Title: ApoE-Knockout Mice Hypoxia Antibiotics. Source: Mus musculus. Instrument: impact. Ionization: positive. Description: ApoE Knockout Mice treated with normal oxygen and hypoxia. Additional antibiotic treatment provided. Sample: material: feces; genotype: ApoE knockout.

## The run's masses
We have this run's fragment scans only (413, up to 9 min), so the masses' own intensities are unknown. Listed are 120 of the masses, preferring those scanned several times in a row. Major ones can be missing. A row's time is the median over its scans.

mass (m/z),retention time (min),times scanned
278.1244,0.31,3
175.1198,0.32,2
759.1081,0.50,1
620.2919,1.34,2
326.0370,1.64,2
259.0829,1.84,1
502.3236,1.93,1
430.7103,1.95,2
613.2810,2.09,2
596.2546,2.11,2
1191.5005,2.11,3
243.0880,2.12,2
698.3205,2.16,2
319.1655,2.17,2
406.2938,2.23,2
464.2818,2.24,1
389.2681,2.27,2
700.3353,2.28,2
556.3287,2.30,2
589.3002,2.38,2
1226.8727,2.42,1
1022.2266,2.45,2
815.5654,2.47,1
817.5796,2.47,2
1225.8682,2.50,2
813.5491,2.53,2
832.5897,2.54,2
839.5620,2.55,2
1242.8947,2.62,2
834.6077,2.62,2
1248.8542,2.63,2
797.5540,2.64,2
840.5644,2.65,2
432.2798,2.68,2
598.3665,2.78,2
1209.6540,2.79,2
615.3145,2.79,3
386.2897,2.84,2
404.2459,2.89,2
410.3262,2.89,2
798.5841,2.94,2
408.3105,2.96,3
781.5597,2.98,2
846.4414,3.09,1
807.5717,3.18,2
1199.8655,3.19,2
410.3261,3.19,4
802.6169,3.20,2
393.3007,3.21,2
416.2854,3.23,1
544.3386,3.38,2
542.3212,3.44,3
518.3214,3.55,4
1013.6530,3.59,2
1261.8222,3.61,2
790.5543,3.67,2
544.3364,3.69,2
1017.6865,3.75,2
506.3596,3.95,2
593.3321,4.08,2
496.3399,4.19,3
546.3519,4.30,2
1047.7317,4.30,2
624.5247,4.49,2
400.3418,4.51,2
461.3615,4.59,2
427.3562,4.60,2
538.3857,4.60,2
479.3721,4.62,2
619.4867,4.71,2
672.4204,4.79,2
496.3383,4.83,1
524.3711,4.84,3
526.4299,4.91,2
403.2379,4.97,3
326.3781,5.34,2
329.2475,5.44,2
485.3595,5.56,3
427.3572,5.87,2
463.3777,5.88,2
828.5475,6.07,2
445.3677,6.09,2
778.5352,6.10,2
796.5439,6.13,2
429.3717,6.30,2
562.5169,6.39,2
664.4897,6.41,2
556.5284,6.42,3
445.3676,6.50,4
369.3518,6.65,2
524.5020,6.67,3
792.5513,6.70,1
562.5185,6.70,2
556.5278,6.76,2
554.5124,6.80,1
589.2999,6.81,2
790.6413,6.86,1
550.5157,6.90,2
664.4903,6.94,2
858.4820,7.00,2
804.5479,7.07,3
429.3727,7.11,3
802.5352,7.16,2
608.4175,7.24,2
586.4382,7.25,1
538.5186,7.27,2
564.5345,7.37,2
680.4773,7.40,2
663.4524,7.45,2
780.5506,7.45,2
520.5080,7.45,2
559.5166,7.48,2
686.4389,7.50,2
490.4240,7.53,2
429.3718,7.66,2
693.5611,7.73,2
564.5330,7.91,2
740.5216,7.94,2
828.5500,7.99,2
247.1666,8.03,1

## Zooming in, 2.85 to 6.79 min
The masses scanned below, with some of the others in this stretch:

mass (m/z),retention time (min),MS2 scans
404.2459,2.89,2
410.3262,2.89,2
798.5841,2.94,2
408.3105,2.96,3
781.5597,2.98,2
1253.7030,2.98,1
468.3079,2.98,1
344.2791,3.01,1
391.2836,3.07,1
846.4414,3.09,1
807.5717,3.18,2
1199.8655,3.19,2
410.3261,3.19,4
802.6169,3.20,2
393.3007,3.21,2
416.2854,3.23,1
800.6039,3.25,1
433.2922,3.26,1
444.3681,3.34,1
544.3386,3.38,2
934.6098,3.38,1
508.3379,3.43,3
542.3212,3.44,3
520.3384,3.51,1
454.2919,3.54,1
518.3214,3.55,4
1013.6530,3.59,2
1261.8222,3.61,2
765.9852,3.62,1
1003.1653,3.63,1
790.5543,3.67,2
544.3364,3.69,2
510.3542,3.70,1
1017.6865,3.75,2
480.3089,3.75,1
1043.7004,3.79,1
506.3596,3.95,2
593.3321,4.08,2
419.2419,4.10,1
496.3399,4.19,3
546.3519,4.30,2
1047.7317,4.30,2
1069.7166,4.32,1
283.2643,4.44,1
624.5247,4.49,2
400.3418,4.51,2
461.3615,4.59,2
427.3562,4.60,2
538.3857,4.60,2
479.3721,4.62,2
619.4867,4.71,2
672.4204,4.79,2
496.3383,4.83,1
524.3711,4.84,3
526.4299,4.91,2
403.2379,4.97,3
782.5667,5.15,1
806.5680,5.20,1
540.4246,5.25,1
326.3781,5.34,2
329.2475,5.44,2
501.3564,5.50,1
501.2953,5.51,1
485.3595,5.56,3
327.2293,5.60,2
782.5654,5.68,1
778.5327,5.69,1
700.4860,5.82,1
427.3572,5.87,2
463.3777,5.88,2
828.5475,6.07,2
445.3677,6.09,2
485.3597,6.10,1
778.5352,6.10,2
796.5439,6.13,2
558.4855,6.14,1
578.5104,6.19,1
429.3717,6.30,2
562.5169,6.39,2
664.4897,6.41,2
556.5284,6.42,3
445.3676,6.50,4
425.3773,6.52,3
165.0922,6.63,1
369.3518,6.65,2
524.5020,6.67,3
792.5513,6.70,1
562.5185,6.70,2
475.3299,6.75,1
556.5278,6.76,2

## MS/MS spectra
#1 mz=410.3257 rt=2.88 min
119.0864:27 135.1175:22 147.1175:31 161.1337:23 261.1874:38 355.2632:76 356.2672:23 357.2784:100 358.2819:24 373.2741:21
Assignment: Likely Deoxycholic acid, CC(CCC(=O)O)C1CCC2C3CCC4CC(O)CCC4(C)C3CC(O)C12C or a close isomer (C24H40O4, [M+NH4]+).

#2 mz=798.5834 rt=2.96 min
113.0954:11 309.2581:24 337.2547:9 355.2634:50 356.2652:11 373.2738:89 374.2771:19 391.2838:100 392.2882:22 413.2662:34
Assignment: Ion formula probably C48H80NO8+. Another ion of the same compound would help confirm this. Confidence 0.63.
Peak assignments:
  113.0954 C7H13O+
  309.2581 C23H33+
  337.2547 C24H33O+
  355.2634 C24H35O2+
  373.2738 C24H37O3+
  391.2838 C24H39O4+

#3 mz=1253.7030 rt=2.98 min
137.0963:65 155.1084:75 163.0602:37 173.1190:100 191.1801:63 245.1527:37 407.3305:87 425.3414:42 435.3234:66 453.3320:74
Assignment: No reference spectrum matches. No confident formula.

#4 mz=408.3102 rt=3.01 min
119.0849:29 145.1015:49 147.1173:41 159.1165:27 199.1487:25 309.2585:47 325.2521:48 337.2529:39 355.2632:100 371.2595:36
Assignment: Likely 12-Ketolithocholic acid, CC(CCC(=O)O)C1CCC2C3CCC4CC(O)CCC4(C)C3CC(=O)C12C or a close isomer (C24H38O4, [M+NH4]+). Confidence 0.84. Likely class: Steroids and steroid derivatives.
Peak assignments:
  119.0849 C9H11+
  145.1015 C11H13+
  147.1173 C11H15+
  159.1165 C12H15+
  199.1487 C15H19+
  309.2585 C23H33+
  325.2521 C23H33O+
  337.2529 C24H33O+
  355.2632 C24H35O2+ (2 H2O + NH3 lost)
Possible structures for C24H38O4 [M+NH4]+ (probability):
  38% 12-Ketolithocholic acid, CC(CCC(=O)O)C1CCC2C3CCC4CC(O)CCC4(C)C3CC(=O)C12C
  8% 7alpha-hydroxy-3-oxo-5beta-cholan-24-oate, CC(CCC(=O)O)C1CCC2C3C(O)CC4CC(=O)CCC4(C)C3CCC12C
  5% 7beta-Hydroxy-12-oxo-5beta-cholan-24-oic Acid, CC(CCC(=O)O)C1CCC2C3C(O)CC4CCCCC4(C)C3CC(=O)C12C
  3% CC(CCC(=O)O)C1CCC2C3CC(=O)C4CC(O)CCC4(C)C3CCC12C
  46% other

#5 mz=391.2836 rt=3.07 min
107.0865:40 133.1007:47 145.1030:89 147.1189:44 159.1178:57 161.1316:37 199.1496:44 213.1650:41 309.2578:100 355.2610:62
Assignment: [M+H]+ of C24H38O4; best candidate, uncertain: 12-Ketolithocholic acid, CC(CCC(=O)O)C1CCC2C3CCC4CC(O)CCC4(C)C3CC(=O)C12C. Confidence 0.56.
Peak assignments:
  107.0865 C8H11+
  133.1007 C10H13+
  159.1178 C12H15+
  199.1496 C15H19+
  213.1650 C16H21+
  309.2578 C23H33+
Possible structures for C24H38O4 [M+H]+ (probability):
  56% 12-Ketolithocholic acid, CC(CCC(=O)O)C1CCC2C3CCC4CC(O)CCC4(C)C3CC(=O)C12C
  8% 7beta-Hydroxy-12-oxo-5beta-cholan-24-oic Acid, CC(CCC(=O)O)C1CCC2C3C(O)CC4CCCCC4(C)C3CC(=O)C12C
  4% CC(CCC(=O)O)C1CCC2C3CCC4CCCC(O)C4(C)C3CC(=O)C12C
  32% other

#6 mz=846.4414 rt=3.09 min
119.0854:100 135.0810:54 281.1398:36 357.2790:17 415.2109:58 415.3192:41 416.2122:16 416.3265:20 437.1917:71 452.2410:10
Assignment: Ion formula probably C48H64NO12+. Another ion of the same compound would help confirm this. Confidence 0.72.
Peak assignments:
  119.0854 C9H11+
  135.0810 C9H11O+
  281.1398 C15H21O5+
  357.2790 C24H37O2+
  415.2109 C24H31O6+
  415.3192 C27H43O3+
  416.3265 C27H44O3+•
  437.1917 C33H25O+

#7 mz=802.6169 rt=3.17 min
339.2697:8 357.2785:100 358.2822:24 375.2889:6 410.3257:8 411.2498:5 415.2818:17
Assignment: Tentatively Deoxycholic acid, CC(CCC(=O)O)C1CCC2C3CCC4CC(O)CCC4(C)C3CC(O)C12C or a related isomer (C24H40O4, [2M+NH4]+). Confidence 0.51. Likely class: Steroids and steroid derivatives. Another ion of the same compound would help confirm this.
Peak assignments:
  339.2697 C24H35O+
  357.2785 C24H37O2+
  375.2889 C24H39O3+
  410.3257 C24H44NO4+

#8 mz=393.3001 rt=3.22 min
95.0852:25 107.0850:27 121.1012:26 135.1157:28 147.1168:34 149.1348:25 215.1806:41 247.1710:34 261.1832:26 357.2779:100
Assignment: Elutes with scan 7, and together they fit one molecule, C24H40O4, as [2M+NH4]+ there and [M+H]+ here. Tentatively Deoxycholic acid, CC(CCC(=O)O)C1CCC2C3CCC4CC(O)CCC4(C)C3CC(O)C12C or a related isomer (C24H40O4, [M+H]+). Confidence 0.68. Likely class: Steroids and steroid derivatives.
Peak assignments:
  95.0852 C7H11+
  107.0850 C8H11+
  121.1012 C9H13+
  147.1168 C11H15+
  215.1806 C16H23+
  247.1710 C16H23O2+
  357.2779 C24H37O2+ (2 H2O lost)
Possible structures for C24H40O4 [M+H]+ (probability):
  37% Deoxycholic acid, CC(CCC(=O)O)C1CCC2C3CCC4CC(O)CCC4(C)C3CC(O)C12C
  11% Hyodeoxycholic acid, CC(CCC(=O)O)C1CCC2C3CC(O)C4CC(O)CCC4(C)C3CCC12C
  11% ChenoDeoxyCholic acid, CC(CCC(=O)O)C1CCC2C3C(O)CC4CC(O)CCC4(C)C3CCC12C
  4% CC(CCC(=O)O)C1CCC2C3CCC4CC(O)CCC4(C)C3C(O)CC12C
  37% other

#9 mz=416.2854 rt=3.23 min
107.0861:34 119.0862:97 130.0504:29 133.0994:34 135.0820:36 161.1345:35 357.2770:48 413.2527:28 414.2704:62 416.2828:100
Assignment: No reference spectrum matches. No confident formula. By mass alone: 130.0504 C5H8NO3+, 119.0862 C9H11+, 107.0861 C8H11+.

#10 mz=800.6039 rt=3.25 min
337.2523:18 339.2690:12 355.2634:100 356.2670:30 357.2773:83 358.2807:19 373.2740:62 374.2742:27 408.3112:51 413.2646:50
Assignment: Ion formula probably C48H82NO8+. Confidence 0.62.
Peak assignments:
  337.2523 C24H33O+
  339.2690 C24H35O+
  355.2634 C24H35O2+
  357.2773 C24H37O2+
  373.2740 C24H37O3+
  408.3112 C24H42NO4+

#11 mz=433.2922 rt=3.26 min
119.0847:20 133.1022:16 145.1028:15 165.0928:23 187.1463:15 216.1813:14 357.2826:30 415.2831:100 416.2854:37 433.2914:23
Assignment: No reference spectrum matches. No confident formula. Losses from the precursor: H2O to 415.2831. By mass alone: 133.1022 C10H13+.

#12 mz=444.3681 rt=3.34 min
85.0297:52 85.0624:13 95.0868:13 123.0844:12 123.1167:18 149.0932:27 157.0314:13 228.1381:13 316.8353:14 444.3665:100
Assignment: Ion formula probably C25H50NO5+.

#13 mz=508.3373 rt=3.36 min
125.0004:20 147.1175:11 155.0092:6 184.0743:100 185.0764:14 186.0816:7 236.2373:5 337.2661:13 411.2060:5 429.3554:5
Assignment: Tentatively the lipid LPC 17:1 (C25H50NO7P, [M+H]+). Confidence 0.61.
Peak assignments:
  125.0004 C2H6O4P+
  147.1175 C11H15+
  184.0743 C5H15NO4P+
  236.2373 C16H30N+

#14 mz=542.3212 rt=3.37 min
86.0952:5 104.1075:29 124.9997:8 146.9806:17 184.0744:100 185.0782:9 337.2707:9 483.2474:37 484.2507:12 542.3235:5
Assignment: Ion formula probably C26H50NNaO7P+. Confidence 0.87. Likely class: Glycerophospholipids.
Peak assignments:
  104.1075 C5H14NO+
  337.2707 C19H38NaO3+
  483.2474 C23H41NaO7P+ (C3H9N lost)
  542.3235 C26H50NNaO7P+ precursor

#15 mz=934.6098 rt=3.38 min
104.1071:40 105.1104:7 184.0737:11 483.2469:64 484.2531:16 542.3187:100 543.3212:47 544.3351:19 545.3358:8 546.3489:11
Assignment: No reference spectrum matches. No confident formula. By mass alone: 104.1071 C5H14NO+. Possible markers: 104.1071 (choline).

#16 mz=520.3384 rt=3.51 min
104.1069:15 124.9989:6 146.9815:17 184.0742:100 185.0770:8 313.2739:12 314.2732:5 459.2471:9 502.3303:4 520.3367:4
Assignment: Tentatively the lipid LPC 18:2 (C26H50NO7P, [M+H]+). Confidence 0.53.
Peak assignments:
  104.1069 C5H14NO+
  184.0742 C5H15NO4P+
  313.2739 C19H37O3+
  502.3303 C26H49NO6P+ (H2O lost)
  520.3367 C26H51NO7P+ precursor

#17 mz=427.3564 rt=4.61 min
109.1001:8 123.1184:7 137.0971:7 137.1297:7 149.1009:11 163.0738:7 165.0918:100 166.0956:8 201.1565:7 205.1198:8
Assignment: The ion is C29H47O2+. A better scan would help confirm this. Confidence 0.96.
Peak assignments:
  137.0971 C9H13O+
  165.0918 C10H13O2+
Possible structures for C29H46O2 [M+H]+ (probability):
  10% Cc1c(C)c2c(c(C)c1O)CCC(C)(CCCC(C)CC=CC(C)C=CCC(C)C)O2
  5% CC(C)=CCCC(C)=CCCC(C)CCCC1(C)CCc2c(C)c(O)c(C)c(C)c2O1
  85% other

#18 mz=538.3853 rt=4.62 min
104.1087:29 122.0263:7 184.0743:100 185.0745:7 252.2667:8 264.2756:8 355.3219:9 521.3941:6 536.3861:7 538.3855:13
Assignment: Tentatively the lipid LPC 19:0 (C27H56NO7P, [M+H]+). A better scan would help confirm this. Confidence 0.52.
Peak assignments:
  184.0743 C5H15NO4P+
  355.3219 C22H43O3+
  538.3855 C27H57NO7P+ precursor

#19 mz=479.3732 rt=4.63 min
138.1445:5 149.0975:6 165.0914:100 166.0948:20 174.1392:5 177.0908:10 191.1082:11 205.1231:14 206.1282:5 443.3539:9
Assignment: Ion C29H51O5+, likely [M+H]+ of C29H50O5; structure open. Confidence 0.91. Likely class: Prenol lipids. A better scan would help confirm this.
Peak assignments:
  165.0914 C10H13O2+
  177.0908 C11H13O2+
  191.1082 C12H15O2+
  205.1231 C13H17O2+
  443.3539 C29H47O3+ (2 H2O lost)
Possible structures for C29H50O5 [M+H]+ (probability):
  26% Cc1c(C)c2c(c(C)c1O)CCC(C)(CCCC(C)CCCC(C)(O)CCC(O)C(C)(C)O)O2
  8% Cc1c(C)c2c(c(C)c1O)CCC(C)(CCCC(CO)CCCC(CO)CCCC(C)CO)O2
  7% CCC(O)C(O)CCC(C)(O)CCCC(C)CCCC1(C)CCc2c(C)c(O)c(C)c(C)c2O1
  59% other

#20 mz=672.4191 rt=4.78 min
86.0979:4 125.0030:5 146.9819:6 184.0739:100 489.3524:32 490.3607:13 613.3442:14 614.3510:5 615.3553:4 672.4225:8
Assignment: Ion formula probably C33H64NNaO9P+. Confidence 0.63.
Peak assignments:
  146.9819 C2H5NaO4P+
  489.3524 C30H50O3P+
  672.4225 C33H64NNaO9P+ precursor

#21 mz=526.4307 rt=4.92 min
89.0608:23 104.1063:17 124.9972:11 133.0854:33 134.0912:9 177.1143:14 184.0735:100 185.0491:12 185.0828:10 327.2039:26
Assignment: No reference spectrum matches. No confident formula. By mass alone: 104.1063 C5H14NO+, 89.0608 C4H9O2+. Possible markers: 104.1063 (choline), 89.0608 (polyethylene glycol unit).

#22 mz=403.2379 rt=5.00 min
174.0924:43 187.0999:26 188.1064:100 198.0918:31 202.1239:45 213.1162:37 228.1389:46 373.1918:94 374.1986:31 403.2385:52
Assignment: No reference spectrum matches. Formula candidates: C26H31N2O2+ 0.60. Under C26H31N2O2+: fragment formulas: 373.1918 C24H25N2O2+, 228.1389 C15H18NO+, 202.1239 C13H16NO+, 198.0918 C13H12NO+, 188.1064 C12H14NO+, 174.0924 C11H12NO+.

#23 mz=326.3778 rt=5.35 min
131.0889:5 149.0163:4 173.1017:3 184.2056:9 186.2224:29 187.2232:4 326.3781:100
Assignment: Tentatively Didecyl-dimethylammonium, CCCCCCCCCC[N+](C)(C)CCCCCCCCCC or a related isomer (C22H48N, [M]+). Confidence 0.55. Likely class: Organonitrogen compounds.
Peak assignments:
  184.2056 C12H26N+
  186.2224 C12H28N+
  326.3781 C22H48N+ precursor

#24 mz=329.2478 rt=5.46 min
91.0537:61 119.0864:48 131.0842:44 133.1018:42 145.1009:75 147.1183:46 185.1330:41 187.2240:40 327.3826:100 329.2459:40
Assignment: The ion is C22H33O2+. Confidence 1.00.
Peak assignments:
  91.0537 C7H7+
  119.0864 C9H11+
  133.1018 C10H13+
  145.1009 C11H13+
  185.1330 C14H17+
  329.2459 C22H33O2+ precursor

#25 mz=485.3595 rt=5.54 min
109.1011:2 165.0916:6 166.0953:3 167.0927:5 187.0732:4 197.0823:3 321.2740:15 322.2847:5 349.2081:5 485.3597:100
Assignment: Ion formula probably C29H50NaO4+. Another ion of the same compound would help confirm this.

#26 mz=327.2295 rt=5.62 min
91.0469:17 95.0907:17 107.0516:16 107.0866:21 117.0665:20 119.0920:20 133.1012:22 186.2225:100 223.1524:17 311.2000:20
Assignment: Ion formula probably C20H32NaO2+. A better scan would help confirm this.

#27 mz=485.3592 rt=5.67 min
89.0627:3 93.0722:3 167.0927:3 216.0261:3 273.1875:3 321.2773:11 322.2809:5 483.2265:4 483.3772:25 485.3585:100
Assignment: Ion formula probably C29H50NaO4+. Another ion of the same compound would help confirm this.

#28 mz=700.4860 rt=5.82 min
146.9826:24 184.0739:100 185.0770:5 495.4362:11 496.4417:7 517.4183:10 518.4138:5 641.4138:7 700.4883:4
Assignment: The ion is C36H72NNaO8P+. Confidence 0.99.
Peak assignments:
  146.9826 C2H5NaO4P+
  641.4138 C33H63NaO8P+ (C3H9N lost)
  700.4883 C36H72NNaO8P+ precursor

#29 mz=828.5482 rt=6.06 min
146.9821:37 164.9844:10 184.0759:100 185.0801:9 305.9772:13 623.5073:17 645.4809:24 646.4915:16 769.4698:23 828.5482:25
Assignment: Tentatively the lipid PC 40:8;O (C48H80NO9P, [M+H-H2O]+). Confidence 0.56.
Peak assignments:
  184.0759 C12H10NO+
  828.5482 C48H79NO8P+ precursor

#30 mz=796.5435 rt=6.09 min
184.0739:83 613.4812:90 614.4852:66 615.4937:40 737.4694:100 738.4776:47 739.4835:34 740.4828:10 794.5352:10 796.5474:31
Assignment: Ion C42H80NNaO9P+, likely [M+Na]+ of C42H80NO9P; structure open. Confidence 0.94.
Peak assignments:
  737.4694 C39H71NaO9P+ (C3H9N lost)
  738.4776 C39H72NaO9P+•
  796.5474 C42H80NNaO9P+ precursor

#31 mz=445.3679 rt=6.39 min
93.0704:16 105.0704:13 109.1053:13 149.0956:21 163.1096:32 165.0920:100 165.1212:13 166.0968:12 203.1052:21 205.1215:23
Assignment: Ion formula probably C29H49O3+. Confidence 0.80. Likely class: Prenol lipids.
Peak assignments:
  93.0704 C7H9+
  105.0704 C8H9+
  149.0956 C10H13O+
  165.0920 C10H13O2+
  205.1215 C13H17O2+

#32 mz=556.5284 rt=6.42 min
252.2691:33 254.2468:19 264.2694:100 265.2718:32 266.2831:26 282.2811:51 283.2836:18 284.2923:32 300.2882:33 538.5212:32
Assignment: Tentatively the lipid Cer 34:0;O3 (C34H69NO4, [M+H]+). Confidence 0.74.
Peak assignments:
  252.2691 C17H34N+
  254.2468 C16H32NO+
  264.2694 C18H34N+
  266.2831 C18H36N+
  282.2811 C18H36NO+
  300.2882 C18H38NO2+
  538.5212 C34H68NO3+ (H2O lost)

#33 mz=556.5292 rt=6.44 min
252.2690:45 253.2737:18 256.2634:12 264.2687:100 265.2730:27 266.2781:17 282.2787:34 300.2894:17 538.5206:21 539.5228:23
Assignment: Tentatively the lipid Cer 34:0;O3 (C34H69NO4, [M+H]+). Confidence 0.55.
Peak assignments:
  252.2690 C17H34N+
  256.2634 C16H34NO+
  264.2687 C18H34N+
  282.2787 C18H36NO+
  300.2894 C18H38NO2+
  538.5206 C34H68NO3+ (H2O lost)

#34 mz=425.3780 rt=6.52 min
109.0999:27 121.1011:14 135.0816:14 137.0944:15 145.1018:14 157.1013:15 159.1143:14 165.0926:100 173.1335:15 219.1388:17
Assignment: Ion formula probably C30H49O+. A better scan would help confirm this.

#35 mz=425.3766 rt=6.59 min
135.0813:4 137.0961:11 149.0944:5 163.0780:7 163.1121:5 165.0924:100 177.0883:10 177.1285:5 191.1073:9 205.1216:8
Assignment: Ion formula probably C30H49O+. A better scan would help confirm this. Much of the strong signal is not assigned to this ion.

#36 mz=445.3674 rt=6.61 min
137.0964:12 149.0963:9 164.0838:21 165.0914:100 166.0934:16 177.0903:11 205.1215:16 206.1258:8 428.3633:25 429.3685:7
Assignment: Ion C29H49O3+, likely [M+H]+ of C29H48O3; structure open. Confidence 0.84.
Peak assignments:
  137.0964 C9H13O+
  149.0963 C10H13O+
  164.0838 C10H12O2+•
  165.0914 C10H13O2+
  177.0903 C11H13O2+
  205.1215 C13H17O2+
  428.3633 C29H48O2+•
Possible structures for C29H48O3 [M+H]+ (probability):
  17% Cc1c(C)c2c(c(C)c1O)CC(=O)C(C)(CCCC(C)CCCC(C)CCCC(C)C)O2
  6% Cc1c(C)c2c(c(C)c1O)CCC(C)(CCCC(C)CCCC(C)CCCC1(C)CO1)O2 (in silico)
  77% other

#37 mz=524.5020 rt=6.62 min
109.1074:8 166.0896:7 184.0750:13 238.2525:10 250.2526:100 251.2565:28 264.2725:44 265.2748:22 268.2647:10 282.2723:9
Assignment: Tentatively the lipid Cer 33:1;O2 (C33H65NO3, [M+H]+). A better scan would help confirm this. Confidence 0.52.
Peak assignments:
  238.2525 C16H32N+
  250.2526 C17H32N+
  268.2647 C17H34NO+

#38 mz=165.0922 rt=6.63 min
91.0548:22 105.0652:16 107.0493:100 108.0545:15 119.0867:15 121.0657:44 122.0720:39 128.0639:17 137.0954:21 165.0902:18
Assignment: The ion is C10H13O2+. May be an in-source fragment. Confidence 1.00.
Peak assignments:
  91.0548 C7H7+ (C3H6O2 lost)
  107.0493 C7H7O+ (C3H6O lost)
  119.0867 C9H11+ (CH2O2 lost)
  121.0657 C8H9O+ (C2H4O lost)
  122.0720 C8H10O+•
  137.0954 C9H13O+ (CO lost)
  165.0902 C10H13O2+ precursor

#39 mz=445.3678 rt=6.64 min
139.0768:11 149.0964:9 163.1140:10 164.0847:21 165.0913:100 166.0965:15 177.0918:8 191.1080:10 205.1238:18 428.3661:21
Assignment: Ion C29H49O3+, likely [M+H]+ of C29H48O3; structure open. Confidence 0.83.
Peak assignments:
  149.0964 C10H13O+
  165.0913 C10H13O2+
  177.0918 C11H13O2+
  191.1080 C12H15O2+
  205.1238 C13H17O2+
  428.3661 C29H48O2+•
Possible structures for C29H48O3 [M+H]+ (probability):
  17% Cc1c(C)c2c(c(C)c1O)CC(=O)C(C)(CCCC(C)CCCC(C)CCCC(C)C)O2
  6% Cc1c(C)c2c(c(C)c1O)CCC(C)(CCCC(C)CCCC(C)CCCC1(C)CO1)O2 (in silico)
  77% other

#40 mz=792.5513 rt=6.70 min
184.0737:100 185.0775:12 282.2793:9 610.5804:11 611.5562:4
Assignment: Ion formula probably C45H79NO8P+. Confidence 0.89. Likely class: Glycerophospholipids.
Peak assignments:
  184.0737 C5H15NO4P+
  282.2793 C18H36NO+

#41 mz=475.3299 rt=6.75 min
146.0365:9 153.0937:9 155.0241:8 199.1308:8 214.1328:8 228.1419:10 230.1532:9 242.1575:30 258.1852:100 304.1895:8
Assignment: Ion formula probably C31H43N2O2+. A better scan would help confirm this. Confidence 0.65.
Peak assignments:
  230.1532 C15H20NO+
  258.1852 C17H24NO+

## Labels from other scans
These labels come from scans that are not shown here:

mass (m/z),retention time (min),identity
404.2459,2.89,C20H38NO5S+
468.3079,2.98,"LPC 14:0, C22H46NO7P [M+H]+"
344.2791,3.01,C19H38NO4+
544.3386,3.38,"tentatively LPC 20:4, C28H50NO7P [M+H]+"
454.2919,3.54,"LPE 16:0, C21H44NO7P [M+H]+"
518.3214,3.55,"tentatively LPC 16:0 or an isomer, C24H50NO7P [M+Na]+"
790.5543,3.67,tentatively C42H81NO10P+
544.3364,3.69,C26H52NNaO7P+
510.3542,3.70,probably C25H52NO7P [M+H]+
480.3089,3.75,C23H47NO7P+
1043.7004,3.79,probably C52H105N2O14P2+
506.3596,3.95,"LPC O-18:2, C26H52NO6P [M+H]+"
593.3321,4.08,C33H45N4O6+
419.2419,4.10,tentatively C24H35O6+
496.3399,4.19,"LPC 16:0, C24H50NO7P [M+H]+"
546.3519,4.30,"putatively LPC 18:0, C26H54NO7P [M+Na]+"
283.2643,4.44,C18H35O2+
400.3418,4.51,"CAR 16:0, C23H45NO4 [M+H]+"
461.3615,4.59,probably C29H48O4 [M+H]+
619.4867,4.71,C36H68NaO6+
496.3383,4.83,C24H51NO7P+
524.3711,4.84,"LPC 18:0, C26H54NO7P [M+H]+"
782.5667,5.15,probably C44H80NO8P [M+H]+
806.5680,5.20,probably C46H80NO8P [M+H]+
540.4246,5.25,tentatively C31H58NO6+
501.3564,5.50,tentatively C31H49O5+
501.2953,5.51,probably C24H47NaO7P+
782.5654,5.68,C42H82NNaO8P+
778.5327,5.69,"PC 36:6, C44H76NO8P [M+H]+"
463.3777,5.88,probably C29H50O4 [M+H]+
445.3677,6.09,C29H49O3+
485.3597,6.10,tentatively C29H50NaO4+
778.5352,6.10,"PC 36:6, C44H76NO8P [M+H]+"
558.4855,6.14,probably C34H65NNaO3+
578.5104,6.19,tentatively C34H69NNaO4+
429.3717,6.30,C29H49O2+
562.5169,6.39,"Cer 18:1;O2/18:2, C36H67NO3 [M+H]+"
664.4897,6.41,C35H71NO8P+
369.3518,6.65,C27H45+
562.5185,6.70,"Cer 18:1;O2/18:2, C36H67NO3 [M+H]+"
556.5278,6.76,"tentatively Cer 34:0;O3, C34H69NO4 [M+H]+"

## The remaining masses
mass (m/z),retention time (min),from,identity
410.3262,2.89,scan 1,"likely Deoxycholic acid or an isomer, C24H40O4 [M+NH4]+"
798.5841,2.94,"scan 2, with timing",probably [2M+NH4]+ of the molecule that gives 408.3105 (likely 12-Ketolithocholic acid or an isomer)
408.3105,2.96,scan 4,"likely 12-Ketolithocholic acid or an isomer, C24H38O4 [M+NH4]+"
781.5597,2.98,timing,probably [2M+H]+ of the molecule that gives 408.3105 (likely 12-Ketolithocholic acid or an isomer)
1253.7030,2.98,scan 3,unknown
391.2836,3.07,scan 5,"tentatively 12-Ketolithocholic acid, C24H38O4 [M+H]+"
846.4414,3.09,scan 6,tentatively C48H64NO12+
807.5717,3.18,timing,probably [2M+Na]+ of the molecule that gives 393.3007 (tentatively Deoxycholic acid or an isomer)
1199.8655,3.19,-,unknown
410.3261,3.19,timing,probably [M+NH4]+ of the molecule that gives 393.3007 (tentatively Deoxycholic acid or an isomer)
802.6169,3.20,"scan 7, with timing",probably [2M+NH4]+ of the molecule that gives 393.3007 (tentatively Deoxycholic acid or an isomer)
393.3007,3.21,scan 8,"tentatively Deoxycholic acid or an isomer, C24H40O4 [M+H]+"
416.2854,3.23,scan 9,unknown
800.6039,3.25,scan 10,tentatively C48H82NO8+
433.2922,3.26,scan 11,unknown
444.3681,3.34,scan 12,tentatively C25H50NO5+
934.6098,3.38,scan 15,unknown
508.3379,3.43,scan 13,"tentatively LPC 17:1, C25H50NO7P [M+H]+"
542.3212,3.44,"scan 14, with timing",probably [M+Na]+ of the molecule that gives 520.3384 (tentatively LPC 18:2)
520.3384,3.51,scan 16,"tentatively LPC 18:2, C26H50NO7P [M+H]+"
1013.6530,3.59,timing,probably [2M+Na]+ of the molecule that gives 518.3214 (tentatively LPC 16:0 or an isomer)
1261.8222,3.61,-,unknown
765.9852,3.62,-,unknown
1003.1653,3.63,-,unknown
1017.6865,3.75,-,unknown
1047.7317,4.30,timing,probably [2M+H]+ of the molecule that gives 546.3519 (putatively LPC 18:0)
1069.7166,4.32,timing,probably [2M+Na]+ of the molecule that gives 546.3519 (putatively LPC 18:0)
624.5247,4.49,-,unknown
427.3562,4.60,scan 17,probably C29H47O2+
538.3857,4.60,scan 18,"tentatively LPC 19:0, C27H56NO7P [M+H]+"
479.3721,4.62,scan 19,probably C29H50O5 [M+H]+
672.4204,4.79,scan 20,tentatively C33H64NNaO9P+
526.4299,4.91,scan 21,unknown
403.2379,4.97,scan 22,unknown
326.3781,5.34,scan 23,"tentatively Didecyl-dimethylammonium or an isomer, C22H48N [M]+, usually a lab contaminant"
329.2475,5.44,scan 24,C22H33O2+
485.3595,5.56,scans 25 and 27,tentatively C29H50NaO4+
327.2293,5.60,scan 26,tentatively C20H32NaO2+
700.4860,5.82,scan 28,C36H72NNaO8P+
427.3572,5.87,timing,probably [M+H-2H2O]+ of the molecule that gives 463.3777 (C29H50O4)
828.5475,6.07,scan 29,"tentatively PC 40:8;O, C48H80NO9P [M+H-H2O]+"
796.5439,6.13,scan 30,probably C42H80NO9P [M+Na]+
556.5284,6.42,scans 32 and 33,"tentatively Cer 34:0;O3, C34H69NO4 [M+H]+"
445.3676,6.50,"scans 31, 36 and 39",probably C29H48O3 [M+H]+
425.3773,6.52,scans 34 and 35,tentatively C30H49O+
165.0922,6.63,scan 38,C10H13O2+
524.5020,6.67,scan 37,"tentatively Cer 33:1;O2, C33H65NO3 [M+H]+"
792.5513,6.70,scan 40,tentatively C45H79NO8P+
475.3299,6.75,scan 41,tentatively C31H43N2O2+

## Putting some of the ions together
- At 2.96 min, 3 masses probably come from one molecule, likely 12-Ketolithocholic acid or an isomer (C24H38O4): 408.3105 [M+NH4]+, 781.5597 [2M+H]+ and 798.5841 [2M+NH4]+.
- At 3.21 min, 4 masses probably come from one molecule, tentatively Deoxycholic acid or an isomer (C24H40O4): 393.3007 [M+H]+, 410.3261 [M+NH4]+, 807.5717 [2M+Na]+ and 802.6169 [2M+NH4]+.
- At 3.51 min, 2 masses probably come from one molecule, tentatively LPC 18:2 (C26H50NO7P): 520.3384 [M+H]+ and 542.3212 [M+Na]+.
- At 3.55 min, 2 masses probably come from one molecule, tentatively LPC 16:0 or an isomer (C24H50NO7P): 518.3214 [M+Na]+ and 1013.6530 [2M+Na]+.
- At 4.30 min, 3 masses probably come from one molecule, putatively LPC 18:0 (C26H54NO7P): 546.3519 [M+Na]+, 1047.7317 [2M+H]+ and 1069.7166 [2M+Na]+.
- At 5.88 min, 2 masses probably come from one molecule, C29H50O4: 463.3777 [M+H]+ and 427.3572 [M+H-2H2O]+.